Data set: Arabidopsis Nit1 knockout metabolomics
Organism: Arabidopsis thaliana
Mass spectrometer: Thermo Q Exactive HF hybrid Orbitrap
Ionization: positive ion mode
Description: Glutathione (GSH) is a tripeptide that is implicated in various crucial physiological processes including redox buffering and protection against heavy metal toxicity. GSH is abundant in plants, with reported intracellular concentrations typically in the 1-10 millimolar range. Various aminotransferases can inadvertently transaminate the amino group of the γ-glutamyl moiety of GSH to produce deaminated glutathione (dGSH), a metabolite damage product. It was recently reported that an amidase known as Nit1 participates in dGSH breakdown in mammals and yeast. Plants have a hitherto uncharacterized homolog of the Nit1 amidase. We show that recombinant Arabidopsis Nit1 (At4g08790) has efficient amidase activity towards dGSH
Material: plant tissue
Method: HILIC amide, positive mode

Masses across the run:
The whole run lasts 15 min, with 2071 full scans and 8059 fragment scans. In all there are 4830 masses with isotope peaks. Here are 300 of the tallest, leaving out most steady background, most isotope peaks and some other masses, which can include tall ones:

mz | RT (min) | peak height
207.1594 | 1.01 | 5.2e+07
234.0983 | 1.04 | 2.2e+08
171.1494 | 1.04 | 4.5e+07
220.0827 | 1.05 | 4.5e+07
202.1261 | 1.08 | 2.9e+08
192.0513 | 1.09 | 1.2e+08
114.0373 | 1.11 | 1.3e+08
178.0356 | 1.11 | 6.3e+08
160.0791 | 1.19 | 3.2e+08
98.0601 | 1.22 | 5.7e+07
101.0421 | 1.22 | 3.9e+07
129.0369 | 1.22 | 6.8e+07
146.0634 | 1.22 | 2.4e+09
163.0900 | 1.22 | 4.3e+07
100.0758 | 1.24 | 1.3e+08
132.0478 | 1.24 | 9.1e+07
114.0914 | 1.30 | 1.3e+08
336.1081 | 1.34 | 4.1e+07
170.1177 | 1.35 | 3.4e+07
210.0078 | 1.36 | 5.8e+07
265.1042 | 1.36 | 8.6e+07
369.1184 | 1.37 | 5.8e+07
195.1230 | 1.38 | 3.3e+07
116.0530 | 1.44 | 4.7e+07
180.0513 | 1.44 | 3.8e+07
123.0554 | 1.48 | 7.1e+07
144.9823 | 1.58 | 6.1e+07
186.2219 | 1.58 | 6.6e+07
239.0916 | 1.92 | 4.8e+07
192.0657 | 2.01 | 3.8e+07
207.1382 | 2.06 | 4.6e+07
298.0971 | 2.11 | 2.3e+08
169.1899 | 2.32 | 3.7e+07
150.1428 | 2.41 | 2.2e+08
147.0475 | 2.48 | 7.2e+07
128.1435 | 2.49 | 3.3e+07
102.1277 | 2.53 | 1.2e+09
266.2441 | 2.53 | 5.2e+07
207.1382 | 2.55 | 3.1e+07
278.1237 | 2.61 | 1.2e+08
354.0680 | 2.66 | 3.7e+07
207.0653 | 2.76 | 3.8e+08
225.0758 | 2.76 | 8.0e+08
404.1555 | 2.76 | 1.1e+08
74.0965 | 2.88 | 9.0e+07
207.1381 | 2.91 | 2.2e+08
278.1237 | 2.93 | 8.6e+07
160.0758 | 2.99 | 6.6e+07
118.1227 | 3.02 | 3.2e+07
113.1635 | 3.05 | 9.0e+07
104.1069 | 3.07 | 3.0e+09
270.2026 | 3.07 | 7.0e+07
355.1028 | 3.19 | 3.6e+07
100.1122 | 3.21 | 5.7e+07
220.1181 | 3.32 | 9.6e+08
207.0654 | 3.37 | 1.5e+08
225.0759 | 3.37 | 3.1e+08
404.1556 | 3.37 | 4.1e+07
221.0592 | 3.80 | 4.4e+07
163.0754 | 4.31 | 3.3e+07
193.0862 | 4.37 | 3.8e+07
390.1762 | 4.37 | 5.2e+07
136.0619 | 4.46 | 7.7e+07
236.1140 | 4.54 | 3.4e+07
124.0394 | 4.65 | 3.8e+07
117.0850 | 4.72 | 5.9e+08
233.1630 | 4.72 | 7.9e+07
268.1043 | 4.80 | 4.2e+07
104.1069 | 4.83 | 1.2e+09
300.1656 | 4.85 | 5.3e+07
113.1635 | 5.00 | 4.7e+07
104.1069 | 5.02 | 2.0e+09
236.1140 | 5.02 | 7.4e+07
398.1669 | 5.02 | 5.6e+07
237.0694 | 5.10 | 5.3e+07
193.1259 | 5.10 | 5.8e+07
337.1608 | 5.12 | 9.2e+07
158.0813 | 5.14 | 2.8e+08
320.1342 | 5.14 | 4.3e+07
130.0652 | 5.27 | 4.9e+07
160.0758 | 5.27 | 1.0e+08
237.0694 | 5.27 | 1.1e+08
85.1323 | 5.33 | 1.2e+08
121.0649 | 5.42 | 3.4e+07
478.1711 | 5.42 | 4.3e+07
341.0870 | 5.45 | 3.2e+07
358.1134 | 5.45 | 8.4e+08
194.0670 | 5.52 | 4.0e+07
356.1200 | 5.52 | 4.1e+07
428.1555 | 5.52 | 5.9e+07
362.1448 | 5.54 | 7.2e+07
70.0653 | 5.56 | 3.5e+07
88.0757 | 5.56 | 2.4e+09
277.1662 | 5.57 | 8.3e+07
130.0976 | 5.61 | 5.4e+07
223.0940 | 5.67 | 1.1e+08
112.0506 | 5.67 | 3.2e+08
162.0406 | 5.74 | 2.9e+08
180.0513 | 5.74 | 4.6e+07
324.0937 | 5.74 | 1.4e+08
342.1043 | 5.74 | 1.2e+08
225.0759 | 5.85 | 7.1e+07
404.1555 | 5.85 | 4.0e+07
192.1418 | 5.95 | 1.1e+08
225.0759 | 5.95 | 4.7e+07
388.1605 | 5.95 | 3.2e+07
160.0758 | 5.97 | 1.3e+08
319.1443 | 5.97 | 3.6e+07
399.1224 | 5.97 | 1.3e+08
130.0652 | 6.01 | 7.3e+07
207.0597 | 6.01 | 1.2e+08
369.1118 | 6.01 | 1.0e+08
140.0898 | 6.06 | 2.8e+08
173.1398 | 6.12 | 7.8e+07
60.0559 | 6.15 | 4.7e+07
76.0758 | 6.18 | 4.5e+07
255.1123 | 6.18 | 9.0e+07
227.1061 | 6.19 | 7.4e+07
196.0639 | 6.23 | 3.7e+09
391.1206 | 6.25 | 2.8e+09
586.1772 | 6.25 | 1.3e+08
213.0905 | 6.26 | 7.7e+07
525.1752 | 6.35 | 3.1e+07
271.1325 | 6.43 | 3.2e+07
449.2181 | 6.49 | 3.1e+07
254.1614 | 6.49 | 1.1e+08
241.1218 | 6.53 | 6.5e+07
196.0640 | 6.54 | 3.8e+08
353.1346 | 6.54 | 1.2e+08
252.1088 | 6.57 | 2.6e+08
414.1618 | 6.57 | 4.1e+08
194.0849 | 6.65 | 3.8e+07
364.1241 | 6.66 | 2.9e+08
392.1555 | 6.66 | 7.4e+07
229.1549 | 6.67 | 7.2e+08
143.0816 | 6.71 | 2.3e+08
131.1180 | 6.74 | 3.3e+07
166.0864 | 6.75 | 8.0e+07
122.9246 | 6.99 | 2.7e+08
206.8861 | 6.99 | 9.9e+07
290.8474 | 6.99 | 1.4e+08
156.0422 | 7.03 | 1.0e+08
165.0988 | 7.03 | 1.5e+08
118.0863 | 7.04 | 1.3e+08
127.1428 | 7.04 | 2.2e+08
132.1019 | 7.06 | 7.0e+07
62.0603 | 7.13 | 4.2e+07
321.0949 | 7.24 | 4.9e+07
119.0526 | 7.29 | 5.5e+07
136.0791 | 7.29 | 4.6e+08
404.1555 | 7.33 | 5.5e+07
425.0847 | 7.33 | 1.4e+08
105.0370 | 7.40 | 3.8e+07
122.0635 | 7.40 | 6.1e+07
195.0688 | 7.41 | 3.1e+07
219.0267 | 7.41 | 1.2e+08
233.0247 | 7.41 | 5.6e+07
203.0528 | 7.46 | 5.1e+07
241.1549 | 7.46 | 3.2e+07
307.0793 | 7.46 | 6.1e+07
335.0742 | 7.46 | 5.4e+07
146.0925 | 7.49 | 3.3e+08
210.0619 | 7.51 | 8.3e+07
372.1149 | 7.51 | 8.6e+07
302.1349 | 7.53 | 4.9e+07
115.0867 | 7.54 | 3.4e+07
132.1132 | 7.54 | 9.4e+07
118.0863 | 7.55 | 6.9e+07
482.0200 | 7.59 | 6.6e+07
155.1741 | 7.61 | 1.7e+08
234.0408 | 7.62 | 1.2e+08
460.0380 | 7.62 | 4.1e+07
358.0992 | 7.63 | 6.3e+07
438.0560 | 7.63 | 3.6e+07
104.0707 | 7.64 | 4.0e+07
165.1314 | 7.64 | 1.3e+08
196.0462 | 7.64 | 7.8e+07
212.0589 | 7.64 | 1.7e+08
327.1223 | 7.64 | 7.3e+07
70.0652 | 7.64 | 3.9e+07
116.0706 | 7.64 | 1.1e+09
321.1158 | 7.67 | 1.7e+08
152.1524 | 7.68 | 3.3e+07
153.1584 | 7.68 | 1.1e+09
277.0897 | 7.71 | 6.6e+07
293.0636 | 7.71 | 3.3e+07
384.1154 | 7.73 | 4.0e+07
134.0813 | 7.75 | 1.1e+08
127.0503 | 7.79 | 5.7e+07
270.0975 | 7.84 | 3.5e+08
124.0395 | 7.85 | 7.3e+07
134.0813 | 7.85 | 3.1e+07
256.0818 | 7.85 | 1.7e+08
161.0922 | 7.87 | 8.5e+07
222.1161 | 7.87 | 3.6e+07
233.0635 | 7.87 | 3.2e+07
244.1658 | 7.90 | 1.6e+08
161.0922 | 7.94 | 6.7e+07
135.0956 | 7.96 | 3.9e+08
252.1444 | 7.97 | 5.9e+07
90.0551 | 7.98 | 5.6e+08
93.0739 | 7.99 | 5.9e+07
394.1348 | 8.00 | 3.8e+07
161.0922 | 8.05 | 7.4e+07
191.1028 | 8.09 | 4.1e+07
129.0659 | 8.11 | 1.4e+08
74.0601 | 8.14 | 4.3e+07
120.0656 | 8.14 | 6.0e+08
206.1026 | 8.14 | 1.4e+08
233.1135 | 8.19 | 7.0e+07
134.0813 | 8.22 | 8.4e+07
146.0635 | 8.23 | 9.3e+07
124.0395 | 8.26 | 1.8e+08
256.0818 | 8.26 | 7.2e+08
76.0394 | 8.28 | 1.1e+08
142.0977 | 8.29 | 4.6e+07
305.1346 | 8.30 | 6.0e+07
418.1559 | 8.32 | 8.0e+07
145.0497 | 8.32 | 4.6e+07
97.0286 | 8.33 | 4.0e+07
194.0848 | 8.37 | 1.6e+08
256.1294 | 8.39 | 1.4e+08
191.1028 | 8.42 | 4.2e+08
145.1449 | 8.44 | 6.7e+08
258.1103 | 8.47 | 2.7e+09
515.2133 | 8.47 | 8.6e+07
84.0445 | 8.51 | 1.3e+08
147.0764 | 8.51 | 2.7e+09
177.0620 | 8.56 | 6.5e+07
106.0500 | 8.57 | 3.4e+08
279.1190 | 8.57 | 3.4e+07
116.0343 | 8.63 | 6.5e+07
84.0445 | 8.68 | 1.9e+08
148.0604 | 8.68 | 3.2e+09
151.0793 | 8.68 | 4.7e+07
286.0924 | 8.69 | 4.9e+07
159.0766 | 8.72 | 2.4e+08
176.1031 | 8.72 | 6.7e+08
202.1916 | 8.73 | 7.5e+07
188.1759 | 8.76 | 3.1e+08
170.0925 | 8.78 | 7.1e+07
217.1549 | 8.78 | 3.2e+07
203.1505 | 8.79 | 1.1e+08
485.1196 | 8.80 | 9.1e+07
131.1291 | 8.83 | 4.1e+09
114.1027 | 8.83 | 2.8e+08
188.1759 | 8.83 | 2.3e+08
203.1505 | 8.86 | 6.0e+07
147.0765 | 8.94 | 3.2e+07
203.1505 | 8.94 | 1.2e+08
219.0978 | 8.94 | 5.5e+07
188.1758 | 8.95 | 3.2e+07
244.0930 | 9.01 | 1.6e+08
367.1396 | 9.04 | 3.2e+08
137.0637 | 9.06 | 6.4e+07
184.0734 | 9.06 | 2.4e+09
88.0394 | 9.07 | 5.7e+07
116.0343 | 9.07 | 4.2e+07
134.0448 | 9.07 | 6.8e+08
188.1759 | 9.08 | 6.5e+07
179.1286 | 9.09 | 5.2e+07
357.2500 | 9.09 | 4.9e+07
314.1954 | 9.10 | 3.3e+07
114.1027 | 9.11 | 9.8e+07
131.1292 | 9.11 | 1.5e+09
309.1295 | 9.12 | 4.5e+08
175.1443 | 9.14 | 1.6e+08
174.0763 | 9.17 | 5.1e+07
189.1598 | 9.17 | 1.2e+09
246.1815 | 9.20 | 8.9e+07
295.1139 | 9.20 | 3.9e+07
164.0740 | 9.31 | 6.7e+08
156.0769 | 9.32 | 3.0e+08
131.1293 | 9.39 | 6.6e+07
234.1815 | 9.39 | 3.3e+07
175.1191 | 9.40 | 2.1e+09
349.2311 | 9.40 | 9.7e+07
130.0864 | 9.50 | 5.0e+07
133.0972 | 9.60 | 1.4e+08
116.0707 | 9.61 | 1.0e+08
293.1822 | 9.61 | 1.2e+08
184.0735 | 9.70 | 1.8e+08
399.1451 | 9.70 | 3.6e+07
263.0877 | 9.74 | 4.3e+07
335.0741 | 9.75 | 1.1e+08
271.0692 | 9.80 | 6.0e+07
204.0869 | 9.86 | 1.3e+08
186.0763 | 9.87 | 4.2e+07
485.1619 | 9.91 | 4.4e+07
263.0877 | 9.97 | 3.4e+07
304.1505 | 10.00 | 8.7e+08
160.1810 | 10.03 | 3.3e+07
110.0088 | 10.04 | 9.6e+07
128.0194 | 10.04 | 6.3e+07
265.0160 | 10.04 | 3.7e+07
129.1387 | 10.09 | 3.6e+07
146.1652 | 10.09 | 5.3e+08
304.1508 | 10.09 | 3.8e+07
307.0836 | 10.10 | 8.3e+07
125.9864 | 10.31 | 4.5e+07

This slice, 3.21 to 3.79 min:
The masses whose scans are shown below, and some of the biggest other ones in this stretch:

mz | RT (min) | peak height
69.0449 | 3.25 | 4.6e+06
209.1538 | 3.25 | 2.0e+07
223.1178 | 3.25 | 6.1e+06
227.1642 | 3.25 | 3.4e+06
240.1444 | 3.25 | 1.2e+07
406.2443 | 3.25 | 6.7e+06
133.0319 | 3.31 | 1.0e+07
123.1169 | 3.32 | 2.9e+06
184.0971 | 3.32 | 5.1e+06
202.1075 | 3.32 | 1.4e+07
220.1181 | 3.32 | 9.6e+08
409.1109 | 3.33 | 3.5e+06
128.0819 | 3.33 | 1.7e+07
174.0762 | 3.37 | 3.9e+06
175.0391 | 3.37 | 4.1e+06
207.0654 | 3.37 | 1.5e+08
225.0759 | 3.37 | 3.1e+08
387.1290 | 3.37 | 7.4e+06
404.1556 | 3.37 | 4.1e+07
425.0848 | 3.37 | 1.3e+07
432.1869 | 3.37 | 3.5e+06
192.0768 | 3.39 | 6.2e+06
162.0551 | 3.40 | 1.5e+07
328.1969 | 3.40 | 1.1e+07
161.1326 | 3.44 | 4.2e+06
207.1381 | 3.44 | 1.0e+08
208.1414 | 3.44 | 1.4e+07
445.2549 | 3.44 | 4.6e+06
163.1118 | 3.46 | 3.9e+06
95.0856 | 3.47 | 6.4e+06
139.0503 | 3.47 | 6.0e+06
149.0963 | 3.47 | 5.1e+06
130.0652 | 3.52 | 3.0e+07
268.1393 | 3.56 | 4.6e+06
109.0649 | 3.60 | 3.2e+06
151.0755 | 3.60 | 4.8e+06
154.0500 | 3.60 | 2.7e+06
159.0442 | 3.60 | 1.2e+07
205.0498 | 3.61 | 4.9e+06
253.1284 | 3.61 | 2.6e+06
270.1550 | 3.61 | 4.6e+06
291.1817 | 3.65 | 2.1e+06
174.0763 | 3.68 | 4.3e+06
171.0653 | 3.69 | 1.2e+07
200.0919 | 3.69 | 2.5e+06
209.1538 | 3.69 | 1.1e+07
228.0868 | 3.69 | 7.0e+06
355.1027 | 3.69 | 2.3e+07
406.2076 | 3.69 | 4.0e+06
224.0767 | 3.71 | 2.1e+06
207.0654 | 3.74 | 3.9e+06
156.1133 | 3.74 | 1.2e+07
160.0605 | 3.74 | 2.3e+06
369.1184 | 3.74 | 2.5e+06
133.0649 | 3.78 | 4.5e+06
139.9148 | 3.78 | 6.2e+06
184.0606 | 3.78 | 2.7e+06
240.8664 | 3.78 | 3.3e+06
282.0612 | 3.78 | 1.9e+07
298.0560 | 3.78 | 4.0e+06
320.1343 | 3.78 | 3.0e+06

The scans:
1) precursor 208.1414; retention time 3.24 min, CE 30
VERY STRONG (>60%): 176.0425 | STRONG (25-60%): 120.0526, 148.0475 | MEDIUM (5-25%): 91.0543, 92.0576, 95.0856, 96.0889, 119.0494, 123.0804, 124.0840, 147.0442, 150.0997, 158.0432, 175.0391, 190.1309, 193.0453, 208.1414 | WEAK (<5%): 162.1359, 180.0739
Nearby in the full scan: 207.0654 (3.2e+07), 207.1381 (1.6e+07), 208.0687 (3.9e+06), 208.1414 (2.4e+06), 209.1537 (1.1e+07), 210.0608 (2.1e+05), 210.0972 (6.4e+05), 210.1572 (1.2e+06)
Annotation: Composition C13H19O2+; not identified further. The selected precursor is its M+1 isotope peak. The spectrum may be mixed.

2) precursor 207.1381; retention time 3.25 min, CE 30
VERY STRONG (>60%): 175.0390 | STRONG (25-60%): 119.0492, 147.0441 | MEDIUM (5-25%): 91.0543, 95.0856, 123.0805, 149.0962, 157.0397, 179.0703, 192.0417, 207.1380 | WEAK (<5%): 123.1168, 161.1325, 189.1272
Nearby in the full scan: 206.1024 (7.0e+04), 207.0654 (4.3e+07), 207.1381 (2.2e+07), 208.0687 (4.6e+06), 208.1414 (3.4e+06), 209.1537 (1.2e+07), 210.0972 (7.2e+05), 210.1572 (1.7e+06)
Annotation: Tentative composition C13H19O2+. Much of the strong signal is not assigned to this ion. The spectrum may be mixed.

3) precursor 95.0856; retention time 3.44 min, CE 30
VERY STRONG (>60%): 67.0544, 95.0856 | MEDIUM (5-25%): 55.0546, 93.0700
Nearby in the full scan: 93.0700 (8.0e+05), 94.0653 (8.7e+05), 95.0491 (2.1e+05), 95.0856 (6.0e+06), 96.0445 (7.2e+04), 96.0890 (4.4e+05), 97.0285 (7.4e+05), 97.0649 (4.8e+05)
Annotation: Composition C7H11+; not identified further. Confidence 1.00.
Peak assignments:
- 95.0856: precursor
- 67.0544: C5H7+
- 55.0546: C4H7+

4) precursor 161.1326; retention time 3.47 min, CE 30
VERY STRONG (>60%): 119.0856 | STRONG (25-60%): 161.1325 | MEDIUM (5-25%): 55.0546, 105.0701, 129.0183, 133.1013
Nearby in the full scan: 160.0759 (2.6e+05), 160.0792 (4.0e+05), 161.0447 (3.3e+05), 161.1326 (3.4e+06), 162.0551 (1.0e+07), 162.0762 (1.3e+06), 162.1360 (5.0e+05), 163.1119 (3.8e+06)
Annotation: Composition C12H17+; not identified further. Confidence 1.00.
Peak assignments:
- 161.1325: precursor
- 133.1013: C10H13+
- 119.0856: C9H11+
- 105.0701: C8H9+
- 55.0546: C4H7+

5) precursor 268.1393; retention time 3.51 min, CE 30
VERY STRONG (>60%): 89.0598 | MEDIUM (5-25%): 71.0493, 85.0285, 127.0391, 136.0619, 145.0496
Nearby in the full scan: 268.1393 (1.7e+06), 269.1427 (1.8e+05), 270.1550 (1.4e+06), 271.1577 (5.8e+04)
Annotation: C10H22NO7+; most likely C10H18O7 as [M+NH4]+. No structure assigned. Confidence 0.99.
Chance of each structure for C10H18O7 [M+NH4]+:
- CC(=O)CCOC1OC(CO)C(O)C(O)C1O (in silico), p=0.05
- 3,4-epoxybutyl-alpha-glucopyranoside, OCC1OC(OCCC2CO2)C(O)C(O)C1O, p=0.04
- CC(=O)C(C)OC1OC(CO)C(O)C(O)C1O (in silico), p=0.03
- other, p=0.88
Peak assignments:
- 145.0496: C6H9O4+
- 127.0391: C6H7O3+
- 89.0598: C4H9O2+
- 85.0285: C4H5O2+
- 71.0493: C4H7O+

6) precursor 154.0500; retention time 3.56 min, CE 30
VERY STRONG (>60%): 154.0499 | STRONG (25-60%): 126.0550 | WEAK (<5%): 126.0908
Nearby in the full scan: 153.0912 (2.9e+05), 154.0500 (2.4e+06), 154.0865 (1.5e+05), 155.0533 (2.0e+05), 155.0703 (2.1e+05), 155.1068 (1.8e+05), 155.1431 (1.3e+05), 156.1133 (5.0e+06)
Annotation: Composition C7H8NO3+; not identified further. Confidence 1.00. Likely class: Pyridines and derivatives.
Peak assignments:
- 154.0499: precursor
- 126.0550: C6H8NO2+

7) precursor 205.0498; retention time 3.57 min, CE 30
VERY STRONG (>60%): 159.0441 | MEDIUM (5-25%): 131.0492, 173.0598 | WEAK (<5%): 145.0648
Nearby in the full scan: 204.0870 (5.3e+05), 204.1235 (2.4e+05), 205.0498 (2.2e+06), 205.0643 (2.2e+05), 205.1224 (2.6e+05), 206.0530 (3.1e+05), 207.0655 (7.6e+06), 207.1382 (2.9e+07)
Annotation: [M+H]+ of C11H8O4; best candidate, uncertain: 2-(2-oxochromen-8-yl)acetic acid, O=C(O)Cc1cccc2ccc(=O)oc12. Confidence 0.56.
Chance of each structure for C11H8O4 [M+H]+:
- 2-(2-oxochromen-8-yl)acetic acid, O=C(O)Cc1cccc2ccc(=O)oc12, p=0.56
- 2-(1-oxoisochromen-3-yl)acetic acid, O=C(O)Cc1cc2ccccc2c(=O)o1, p=0.04
- 2-(2-oxochromen-3-yl)acetic acid, O=C(O)Cc1cc2ccccc2oc1=O, p=0.04
- other, p=0.36
Peak assignments:
- 159.0441: C10H7O2+
- 131.0492: C9H7O+

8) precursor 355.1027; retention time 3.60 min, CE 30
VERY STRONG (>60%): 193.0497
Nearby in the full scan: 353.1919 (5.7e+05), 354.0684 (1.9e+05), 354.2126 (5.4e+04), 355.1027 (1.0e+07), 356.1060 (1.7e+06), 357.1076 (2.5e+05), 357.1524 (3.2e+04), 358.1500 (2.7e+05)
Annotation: Likely Scopolin, COc1cc2ccc(=O)oc2cc1OC1OC(CO)C(O)C(O)C1O or a close isomer (C16H18O9, [M+H]+). Confidence 0.70.
Peak assignments:
- 193.0497: C10H9O4+

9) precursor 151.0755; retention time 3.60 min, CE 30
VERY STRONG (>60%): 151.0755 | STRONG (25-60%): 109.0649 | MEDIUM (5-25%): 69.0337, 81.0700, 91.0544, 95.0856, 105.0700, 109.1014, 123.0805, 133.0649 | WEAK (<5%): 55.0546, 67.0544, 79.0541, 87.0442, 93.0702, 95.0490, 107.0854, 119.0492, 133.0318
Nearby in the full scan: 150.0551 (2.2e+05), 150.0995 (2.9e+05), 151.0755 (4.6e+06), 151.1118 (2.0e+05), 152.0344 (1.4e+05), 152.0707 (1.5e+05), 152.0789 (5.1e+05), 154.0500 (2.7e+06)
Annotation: Composition C9H11O2+; not identified further. Confidence 1.00.
Peak assignments:
- 151.0755: precursor
- 133.0649: C9H9O+
- 123.0805: C8H11O+
- 119.0492: C8H7O+
- 109.0649: C7H9O+
- 107.0854: C8H11+
- 105.0700: C8H9+
- 95.0856: C7H11+
- 95.0490: C6H7O+
- 93.0702: C7H9+
- 91.0544: C7H7+
- 87.0442: C4H7O2+
- 81.0700: C6H9+
- 79.0541: C6H7+
- 69.0337: C4H5O+
- 67.0544: C5H7+
- 55.0546: C4H7+

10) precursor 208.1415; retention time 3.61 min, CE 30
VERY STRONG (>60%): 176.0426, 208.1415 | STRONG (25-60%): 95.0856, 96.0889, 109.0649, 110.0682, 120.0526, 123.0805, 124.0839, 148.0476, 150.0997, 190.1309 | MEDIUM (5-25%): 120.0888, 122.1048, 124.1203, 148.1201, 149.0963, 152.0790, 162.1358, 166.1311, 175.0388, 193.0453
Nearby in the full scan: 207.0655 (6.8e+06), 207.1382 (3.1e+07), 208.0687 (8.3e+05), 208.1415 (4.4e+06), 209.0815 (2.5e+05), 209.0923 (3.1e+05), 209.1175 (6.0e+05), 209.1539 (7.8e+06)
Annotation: Composition C13H19O2+; not identified further. The selected precursor is its M+1 isotope peak.

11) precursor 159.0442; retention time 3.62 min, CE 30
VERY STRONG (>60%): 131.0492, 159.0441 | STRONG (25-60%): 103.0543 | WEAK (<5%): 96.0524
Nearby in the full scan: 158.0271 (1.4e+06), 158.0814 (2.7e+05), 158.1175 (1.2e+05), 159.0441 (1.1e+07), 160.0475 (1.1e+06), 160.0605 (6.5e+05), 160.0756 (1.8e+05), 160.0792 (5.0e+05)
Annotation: Composition C10H7O2+; not identified further. Possibly formed in the source. Confidence 1.00.
Peak assignments:
- 159.0441: precursor
- 131.0492: C9H7O+
- 103.0543: C8H7+

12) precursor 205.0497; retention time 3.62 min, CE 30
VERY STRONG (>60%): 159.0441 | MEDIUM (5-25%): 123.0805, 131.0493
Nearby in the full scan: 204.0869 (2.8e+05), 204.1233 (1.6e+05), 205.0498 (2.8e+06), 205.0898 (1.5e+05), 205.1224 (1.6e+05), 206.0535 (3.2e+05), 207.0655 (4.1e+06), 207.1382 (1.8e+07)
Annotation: [M+H]+ of C11H8O4; best candidate, uncertain: 2-(2-oxochromen-8-yl)acetic acid, O=C(O)Cc1cccc2ccc(=O)oc12. Confidence 0.56.
Chance of each structure for C11H8O4 [M+H]+:
- 2-(2-oxochromen-8-yl)acetic acid, O=C(O)Cc1cccc2ccc(=O)oc12, p=0.56
- 2-(1-oxoisochromen-3-yl)acetic acid, O=C(O)Cc1cc2ccccc2c(=O)o1, p=0.04
- 2-(2-oxochromen-3-yl)acetic acid, O=C(O)Cc1cc2ccccc2oc1=O, p=0.04
- other, p=0.36
Peak assignments:
- 159.0441: C10H7O2+
- 131.0493: C9H7O+

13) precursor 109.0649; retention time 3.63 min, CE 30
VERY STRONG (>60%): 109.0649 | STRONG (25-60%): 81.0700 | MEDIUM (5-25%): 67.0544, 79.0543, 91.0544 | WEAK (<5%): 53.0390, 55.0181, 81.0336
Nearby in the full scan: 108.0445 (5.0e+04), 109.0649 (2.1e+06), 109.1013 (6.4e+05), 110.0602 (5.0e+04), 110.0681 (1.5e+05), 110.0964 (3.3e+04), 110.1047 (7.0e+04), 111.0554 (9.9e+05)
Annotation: Elutes with scan 9, whose fragments include this mass, so it may be a piece formed before the scan. Without that clue: Composition C7H9O+; not identified further. Confidence 1.00.
Peak assignments:
- 109.0649: precursor
- 91.0544: C7H7+
- 81.0700: C6H9+
- 81.0336: C5H5O+
- 79.0543: C6H7+
- 67.0544: C5H7+
- 55.0181: C3H3O+
- 53.0390: C4H5+

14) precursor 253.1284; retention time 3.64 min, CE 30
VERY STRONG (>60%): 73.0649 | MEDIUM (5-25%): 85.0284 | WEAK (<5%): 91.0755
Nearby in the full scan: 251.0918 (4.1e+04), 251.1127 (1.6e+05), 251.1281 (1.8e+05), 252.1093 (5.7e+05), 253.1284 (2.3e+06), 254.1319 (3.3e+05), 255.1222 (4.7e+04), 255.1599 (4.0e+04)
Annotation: C10H21O7+; most likely C10H20O7 as [M+H]+. No structure assigned. Confidence 0.98.
Peak assignments:
- 91.0755: C4H11O2+
- 85.0284: C4H5O2+
- 73.0649: C4H9O+

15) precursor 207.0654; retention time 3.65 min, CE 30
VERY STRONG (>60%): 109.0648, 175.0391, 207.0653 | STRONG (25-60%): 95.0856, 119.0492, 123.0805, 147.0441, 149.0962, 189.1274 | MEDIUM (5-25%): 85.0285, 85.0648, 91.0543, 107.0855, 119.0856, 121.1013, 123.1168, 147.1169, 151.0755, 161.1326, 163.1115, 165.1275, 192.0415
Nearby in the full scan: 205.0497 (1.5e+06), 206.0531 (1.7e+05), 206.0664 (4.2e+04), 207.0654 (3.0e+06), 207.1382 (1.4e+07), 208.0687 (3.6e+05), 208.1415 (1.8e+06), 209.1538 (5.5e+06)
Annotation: [M+H-H2O]+ of C11H12O5; best candidate, uncertain: Sinapic acid, COc1cc(C=CC(=O)O)cc(OC)c1O. Confidence 0.56. The spectrum may be mixed.
Chance of each structure for C11H12O5 [M+H-H2O]+:
- Sinapic acid, COc1cc(C=CC(=O)O)cc(OC)c1O, p=0.56
- 3-(4-hydroxy-2,5-dimethoxyphenyl)prop-2-enoic acid, COc1cc(C=CC(=O)O)c(OC)cc1O, p=0.04
- other, p=0.40
Peak assignments:
- 207.0653: precursor
- 192.0415: C10H8O4+•
- 175.0391: C10H7O3+
- 151.0755: C9H11O2+
- 147.0441: C9H7O2+
- 123.0805: C8H11O+
- 119.0856: C9H11+
- 119.0492: C8H7O+
- 109.0648: C7H9O+
- 107.0855: C8H11+
- 91.0543: C7H7+
- 85.0285: C4H5O2+

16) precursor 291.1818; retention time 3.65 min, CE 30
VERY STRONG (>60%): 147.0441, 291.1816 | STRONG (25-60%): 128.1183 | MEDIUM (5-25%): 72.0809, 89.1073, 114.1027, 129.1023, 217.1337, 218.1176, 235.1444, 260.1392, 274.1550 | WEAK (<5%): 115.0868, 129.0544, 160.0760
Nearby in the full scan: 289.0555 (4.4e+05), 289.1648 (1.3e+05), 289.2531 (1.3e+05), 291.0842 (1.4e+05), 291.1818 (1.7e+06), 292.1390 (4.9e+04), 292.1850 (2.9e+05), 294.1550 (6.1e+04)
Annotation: C15H23N4O2+; most likely C15H22N4O2 as [M+H]+. No structure assigned. Confidence 0.96.
Chance of each structure for C15H22N4O2 [M+H]+:
- CNC(=N)NCCCCNC(=O)C=Cc1ccc(O)cc1 (in silico), p=0.16
- N=C(N)NCCCCCNC(=O)C=Cc1ccc(O)cc1 (in silico), p=0.03
- other, p=0.81
Peak assignments:
- 291.1816: precursor
- 274.1550: C15H20N3O2+
- 260.1392: C14H18N3O2+
- 235.1444: C13H19N2O2+
- 218.1176: C13H16NO2+
- 217.1337: C13H17N2O+
- 160.0760: C10H10NO+
- 147.0441: C9H7O2+
- 129.1023: C6H13N2O+
- 128.1183: C6H14N3+
- 115.0868: C5H11N2O+
- 114.1027: C5H12N3+
- 89.1073: C4H13N2+
- 72.0809: C4H10N+

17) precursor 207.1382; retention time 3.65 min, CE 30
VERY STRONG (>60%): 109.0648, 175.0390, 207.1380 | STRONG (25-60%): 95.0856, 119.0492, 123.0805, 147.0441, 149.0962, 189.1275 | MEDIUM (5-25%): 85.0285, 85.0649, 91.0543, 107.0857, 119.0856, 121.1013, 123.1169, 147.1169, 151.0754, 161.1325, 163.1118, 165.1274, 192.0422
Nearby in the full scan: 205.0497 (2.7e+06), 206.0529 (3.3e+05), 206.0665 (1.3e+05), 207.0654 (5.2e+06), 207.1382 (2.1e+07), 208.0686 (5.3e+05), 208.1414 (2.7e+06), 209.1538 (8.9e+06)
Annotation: Composition C13H19O2+; not identified further. Possibly formed in the source. Confidence 0.98.
Peak assignments:
- 207.1380: precursor
- 189.1275: C13H17O+
- 165.1274: C11H17O+
- 163.1118: C11H15O+
- 161.1325: C12H17+
- 151.0754: C9H11O2+
- 149.0962: C10H13O+
- 147.1169: C11H15+
- 123.1169: C9H15+
- 123.0805: C8H11O+
- 121.1013: C9H13+
- 119.0856: C9H11+
- 119.0492: C8H7O+
- 109.0648: C7H9O+
- 107.0857: C8H11+
- 95.0856: C7H11+
- 91.0543: C7H7+
- 85.0649: C5H9O+
- 85.0285: C4H5O2+

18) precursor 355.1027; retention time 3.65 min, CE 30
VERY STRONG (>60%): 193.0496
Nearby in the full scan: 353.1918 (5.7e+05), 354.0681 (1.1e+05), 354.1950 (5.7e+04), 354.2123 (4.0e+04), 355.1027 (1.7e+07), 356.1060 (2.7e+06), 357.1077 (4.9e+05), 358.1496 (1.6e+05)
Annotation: Likely Scopolin, COc1cc2ccc(=O)oc2cc1OC1OC(CO)C(O)C(O)C1O or a close isomer (C16H18O9, [M+H]+). Confidence 0.70. Likely class: Coumarins and derivatives.
Peak assignments:
- 193.0496: C10H9O4+

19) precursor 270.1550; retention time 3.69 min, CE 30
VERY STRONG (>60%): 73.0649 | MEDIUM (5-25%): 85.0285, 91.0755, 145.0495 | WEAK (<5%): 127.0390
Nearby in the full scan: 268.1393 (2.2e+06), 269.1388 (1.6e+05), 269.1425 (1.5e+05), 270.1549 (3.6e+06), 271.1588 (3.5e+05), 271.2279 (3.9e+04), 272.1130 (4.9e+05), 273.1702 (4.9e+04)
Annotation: Composition C10H24NO7+; not identified further. Confidence 1.00.
Peak assignments:
- 145.0495: C6H9O4+
- 127.0390: C6H7O3+
- 91.0755: C4H11O2+
- 85.0285: C4H5O2+
- 73.0649: C4H9O+

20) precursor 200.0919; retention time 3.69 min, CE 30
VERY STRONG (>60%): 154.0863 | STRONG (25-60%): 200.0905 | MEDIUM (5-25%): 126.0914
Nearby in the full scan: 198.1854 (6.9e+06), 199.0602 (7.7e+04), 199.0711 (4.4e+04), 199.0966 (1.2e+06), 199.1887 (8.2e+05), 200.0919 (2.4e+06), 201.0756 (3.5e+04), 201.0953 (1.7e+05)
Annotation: Composition C9H14NO4+; not identified further. Confidence 1.00.
Peak assignments:
- 200.0905: precursor
- 154.0863: C8H12NO2+
- 126.0914: C7H12NO+

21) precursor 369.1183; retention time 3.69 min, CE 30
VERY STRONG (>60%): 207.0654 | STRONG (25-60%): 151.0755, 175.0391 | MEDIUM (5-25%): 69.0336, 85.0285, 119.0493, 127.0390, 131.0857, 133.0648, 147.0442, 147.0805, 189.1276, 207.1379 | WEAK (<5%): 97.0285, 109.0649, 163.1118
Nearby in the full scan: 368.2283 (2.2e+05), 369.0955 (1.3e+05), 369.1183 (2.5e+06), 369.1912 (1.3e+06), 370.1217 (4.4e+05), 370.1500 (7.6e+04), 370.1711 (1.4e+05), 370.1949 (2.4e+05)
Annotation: [M+H-H2O]+ of C17H22O10; a weak lead is Sinapoylhexoside, COc1cc(C=CC(=O)OC2OC(CO)C(O)C(O)C2O)cc(OC)c1O or something close to it. Confidence 0.63.
Chance of each structure for C17H22O10 [M+H-H2O]+:
- Sinapoylhexoside, COc1cc(C=CC(=O)OC2OC(CO)C(O)C(O)C2O)cc(OC)c1O, p=0.27
- COc1cc(C=CC(=O)OC(C=O)C(O)C(O)C(O)CO)cc(OC)c1O, p=0.07
- COc1cc(C=CC(=O)OC2C(O)OC(CO)C(O)C2O)cc(OC)c1O (in silico), p=0.03
- other, p=0.63
Peak assignments:
- 207.1379: C13H19O2+
- 207.0654: C11H11O4+
- 189.1276: C13H17O+
- 175.0391: C10H7O3+
- 163.1118: C11H15O+
- 151.0755: C9H11O2+
- 147.0805: C10H11O+
- 147.0442: C9H7O2+
- 133.0648: C9H9O+
- 131.0857: C10H11+
- 127.0390: C6H7O3+
- 119.0493: C8H7O+
- 109.0649: C7H9O+
- 97.0285: C5H5O2+
- 85.0285: C4H5O2+
- 69.0336: C4H5O+

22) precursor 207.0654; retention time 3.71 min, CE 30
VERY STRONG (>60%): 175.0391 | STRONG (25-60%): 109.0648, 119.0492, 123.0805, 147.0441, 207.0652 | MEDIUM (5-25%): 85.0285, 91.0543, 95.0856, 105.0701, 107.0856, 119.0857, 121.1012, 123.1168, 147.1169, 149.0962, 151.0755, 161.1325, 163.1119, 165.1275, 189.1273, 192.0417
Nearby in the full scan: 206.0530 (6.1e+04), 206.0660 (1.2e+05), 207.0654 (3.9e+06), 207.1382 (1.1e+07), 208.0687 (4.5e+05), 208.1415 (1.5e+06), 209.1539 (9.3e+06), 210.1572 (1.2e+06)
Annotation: Likely Sinapic acid, COc1cc(C=CC(=O)O)cc(OC)c1O (C11H12O5, [M+H-H2O]+). Confidence 0.77. The spectrum may be mixed.
Chance of each structure for C11H12O5 [M+H-H2O]+:
- Sinapic acid, COc1cc(C=CC(=O)O)cc(OC)c1O, p=0.77
- other, p=0.23
Peak assignments:
- 207.0652: precursor
- 192.0417: C10H8O4+•
- 175.0391: C10H7O3+
- 151.0755: C9H11O2+
- 147.0441: C9H7O2+ coumaroyl acylium
- 123.0805: C8H11O+
- 119.0857: C9H11+
- 119.0492: C8H7O+
- 109.0648: C7H9O+
- 107.0856: C8H11+
- 105.0701: C8H9+
- 91.0543: C7H7+ benzyl/tropylium
- 85.0285: C4H5O2+

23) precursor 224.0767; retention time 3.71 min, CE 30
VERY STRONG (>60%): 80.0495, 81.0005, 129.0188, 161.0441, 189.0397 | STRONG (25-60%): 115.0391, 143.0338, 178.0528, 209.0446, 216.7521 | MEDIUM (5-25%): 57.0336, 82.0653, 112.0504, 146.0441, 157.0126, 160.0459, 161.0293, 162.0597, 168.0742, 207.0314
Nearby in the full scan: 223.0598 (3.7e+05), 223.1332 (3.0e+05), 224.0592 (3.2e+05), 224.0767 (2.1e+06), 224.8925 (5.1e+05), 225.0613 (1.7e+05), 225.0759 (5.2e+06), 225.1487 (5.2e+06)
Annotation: Precursor loses H2O + NH3 to 189.0397. Small ions: 115.0391 C5H7O3+, 112.0504 C4H6N3O+, 57.0336 C3H5O+.

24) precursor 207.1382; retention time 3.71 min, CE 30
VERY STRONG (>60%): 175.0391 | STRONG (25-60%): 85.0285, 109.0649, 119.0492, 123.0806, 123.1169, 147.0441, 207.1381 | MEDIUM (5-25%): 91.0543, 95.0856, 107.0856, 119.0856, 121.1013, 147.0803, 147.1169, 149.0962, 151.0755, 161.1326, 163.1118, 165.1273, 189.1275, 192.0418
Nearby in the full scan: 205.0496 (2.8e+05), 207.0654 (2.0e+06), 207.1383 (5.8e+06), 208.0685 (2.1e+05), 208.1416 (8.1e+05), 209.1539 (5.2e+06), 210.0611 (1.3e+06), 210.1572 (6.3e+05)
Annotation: Composition C13H19O2+; not identified further. Possibly formed in the source. Confidence 1.00.
Peak assignments:
- 207.1381: precursor
- 189.1275: C13H17O+
- 165.1273: C11H17O+
- 163.1118: C11H15O+
- 161.1326: C12H17+
- 151.0755: C9H11O2+
- 149.0962: C10H13O+
- 147.1169: C11H15+
- 147.0803: C10H11O+
- 123.1169: C9H15+
- 123.0806: C8H11O+
- 121.1013: C9H13+
- 119.0856: C9H11+
- 119.0492: C8H7O+
- 109.0649: C7H9O+
- 107.0856: C8H11+
- 95.0856: C7H11+
- 91.0543: C7H7+
- 85.0285: C4H5O2+

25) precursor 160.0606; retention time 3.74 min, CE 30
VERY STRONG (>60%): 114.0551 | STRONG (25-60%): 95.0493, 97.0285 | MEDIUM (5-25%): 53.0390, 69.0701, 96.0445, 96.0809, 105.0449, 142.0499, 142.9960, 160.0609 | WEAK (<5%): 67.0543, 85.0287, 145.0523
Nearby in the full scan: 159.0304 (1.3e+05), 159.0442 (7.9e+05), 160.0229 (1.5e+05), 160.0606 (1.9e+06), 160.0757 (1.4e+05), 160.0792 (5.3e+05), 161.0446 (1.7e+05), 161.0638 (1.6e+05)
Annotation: C6H10NO4+; most likely C6H9NO4 as [M+H]+. No structure assigned. Confidence 0.81.
Peak assignments:
- 160.0609: precursor
- 142.0499: C6H8NO3+
- 114.0551: C5H8NO2+
- 97.0285: C5H5O2+
- 96.0445: C5H6NO+
- 85.0287: C4H5O2+
- 69.0701: C5H9+
- 67.0543: C5H7+
- 53.0390: C4H5+

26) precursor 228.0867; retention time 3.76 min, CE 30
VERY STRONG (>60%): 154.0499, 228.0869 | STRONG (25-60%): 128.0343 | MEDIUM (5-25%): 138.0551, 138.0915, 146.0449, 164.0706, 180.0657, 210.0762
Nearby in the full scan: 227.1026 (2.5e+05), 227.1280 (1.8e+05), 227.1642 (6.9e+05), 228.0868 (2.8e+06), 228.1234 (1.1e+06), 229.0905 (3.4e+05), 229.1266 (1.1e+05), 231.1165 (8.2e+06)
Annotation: Composition C10H14NO5+; not identified further. Confidence 0.99.
Peak assignments:
- 228.0869: precursor
- 210.0762: C10H12NO4+
- 180.0657: C9H10NO3+
- 164.0706: C9H10NO2+
- 154.0499: C7H8NO3+
- 146.0449: C5H8NO4+
- 138.0915: C8H12NO+
- 138.0551: C7H8NO2+
- 128.0343: C5H6NO3+

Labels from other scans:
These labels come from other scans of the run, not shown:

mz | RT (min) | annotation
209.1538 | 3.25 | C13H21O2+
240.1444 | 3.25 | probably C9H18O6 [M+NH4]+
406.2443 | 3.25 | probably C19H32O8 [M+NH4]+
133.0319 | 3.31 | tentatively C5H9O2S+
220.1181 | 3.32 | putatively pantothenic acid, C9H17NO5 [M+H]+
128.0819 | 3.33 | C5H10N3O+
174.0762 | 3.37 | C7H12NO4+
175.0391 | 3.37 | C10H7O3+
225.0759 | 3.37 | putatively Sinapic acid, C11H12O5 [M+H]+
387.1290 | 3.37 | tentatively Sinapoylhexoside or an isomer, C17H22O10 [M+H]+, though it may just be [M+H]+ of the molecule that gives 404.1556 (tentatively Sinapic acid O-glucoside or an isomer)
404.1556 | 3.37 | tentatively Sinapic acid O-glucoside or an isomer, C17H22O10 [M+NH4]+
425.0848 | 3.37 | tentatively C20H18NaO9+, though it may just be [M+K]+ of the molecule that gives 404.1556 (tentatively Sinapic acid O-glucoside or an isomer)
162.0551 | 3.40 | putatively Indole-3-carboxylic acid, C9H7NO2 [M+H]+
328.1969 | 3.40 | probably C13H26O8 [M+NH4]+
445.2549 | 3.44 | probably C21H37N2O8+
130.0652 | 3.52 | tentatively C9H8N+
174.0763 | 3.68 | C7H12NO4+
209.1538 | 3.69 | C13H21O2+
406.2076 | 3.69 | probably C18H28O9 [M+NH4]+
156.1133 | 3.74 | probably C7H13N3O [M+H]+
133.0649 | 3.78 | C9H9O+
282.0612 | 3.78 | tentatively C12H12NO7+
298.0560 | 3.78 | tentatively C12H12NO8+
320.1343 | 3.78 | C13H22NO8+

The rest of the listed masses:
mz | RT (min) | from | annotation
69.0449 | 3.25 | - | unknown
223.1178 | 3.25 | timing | probably [M+H]+ of the molecule that gives 240.1444 (C9H18O6)
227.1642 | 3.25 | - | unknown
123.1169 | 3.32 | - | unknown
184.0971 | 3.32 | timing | probably [M+H-2H2O]+ of the molecule that gives 220.1181 (putatively pantothenic acid)
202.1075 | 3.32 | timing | probably [M+H-H2O]+ of the molecule that gives 220.1181 (putatively pantothenic acid)
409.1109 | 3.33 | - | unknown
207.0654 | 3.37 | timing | probably [M+H-H2O]+ of the molecule that gives 225.0759 (putatively Sinapic acid)
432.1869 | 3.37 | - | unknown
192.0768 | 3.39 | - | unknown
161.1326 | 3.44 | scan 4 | C12H17+
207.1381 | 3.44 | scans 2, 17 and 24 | tentatively C13H19O2+ (the spectrum may be mixed)
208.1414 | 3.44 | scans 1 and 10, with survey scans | probably an isotope peak of 207.1381
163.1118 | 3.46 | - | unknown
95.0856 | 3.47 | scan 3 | C7H11+
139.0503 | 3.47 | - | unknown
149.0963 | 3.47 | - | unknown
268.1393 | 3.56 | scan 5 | probably C10H18O7 [M+NH4]+
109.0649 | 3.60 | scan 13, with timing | C7H9O+, probably an in-source fragment of the molecule that gives 151.0755 (C9H11O2+)
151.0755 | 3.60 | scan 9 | C9H11O2+
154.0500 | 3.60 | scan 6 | C7H8NO3+
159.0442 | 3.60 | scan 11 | C10H7O2+
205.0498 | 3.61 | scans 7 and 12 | tentatively 2-(2-oxochromen-8-yl)acetic acid, C11H8O4 [M+H]+
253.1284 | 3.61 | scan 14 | probably C10H20O7 [M+H]+
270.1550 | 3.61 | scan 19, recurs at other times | C10H24NO7+ (perhaps background, or a peak's tail)
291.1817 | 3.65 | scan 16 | probably C15H22N4O2 [M+H]+
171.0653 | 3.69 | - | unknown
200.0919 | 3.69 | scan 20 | C9H14NO4+
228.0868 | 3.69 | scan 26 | C10H14NO5+
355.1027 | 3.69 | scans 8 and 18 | likely Scopolin or an isomer, C16H18O9 [M+H]+
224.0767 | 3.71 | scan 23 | unknown
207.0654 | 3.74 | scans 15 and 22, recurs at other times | likely Sinapic acid, C11H12O5 [M+H-H2O]+ (the spectrum may be mixed) (perhaps background, or a peak's tail)
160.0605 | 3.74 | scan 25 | probably C6H9NO4 [M+H]+
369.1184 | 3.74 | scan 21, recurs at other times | tentatively Sinapoylhexoside or an isomer, C17H22O10 [M+H-H2O]+ (perhaps background, or a peak's tail)
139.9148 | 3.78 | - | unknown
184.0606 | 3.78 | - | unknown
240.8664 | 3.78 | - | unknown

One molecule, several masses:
- At 3.25 min, 2 masses probably come from one molecule, C9H18O6: 240.1444 [M+NH4]+ and 223.1178 [M+H]+.
- At 3.32 min, 3 masses probably come from one molecule, putatively pantothenic acid (C9H17NO5): 220.1181 [M+H]+, 202.1075 [M+H-H2O]+ and 184.0971 [M+H-2H2O]+.
- At 3.37 min, 2 masses probably come from one molecule, putatively Sinapic acid (C11H12O5): 225.0759 [M+H]+ and 207.0654 [M+H-H2O]+.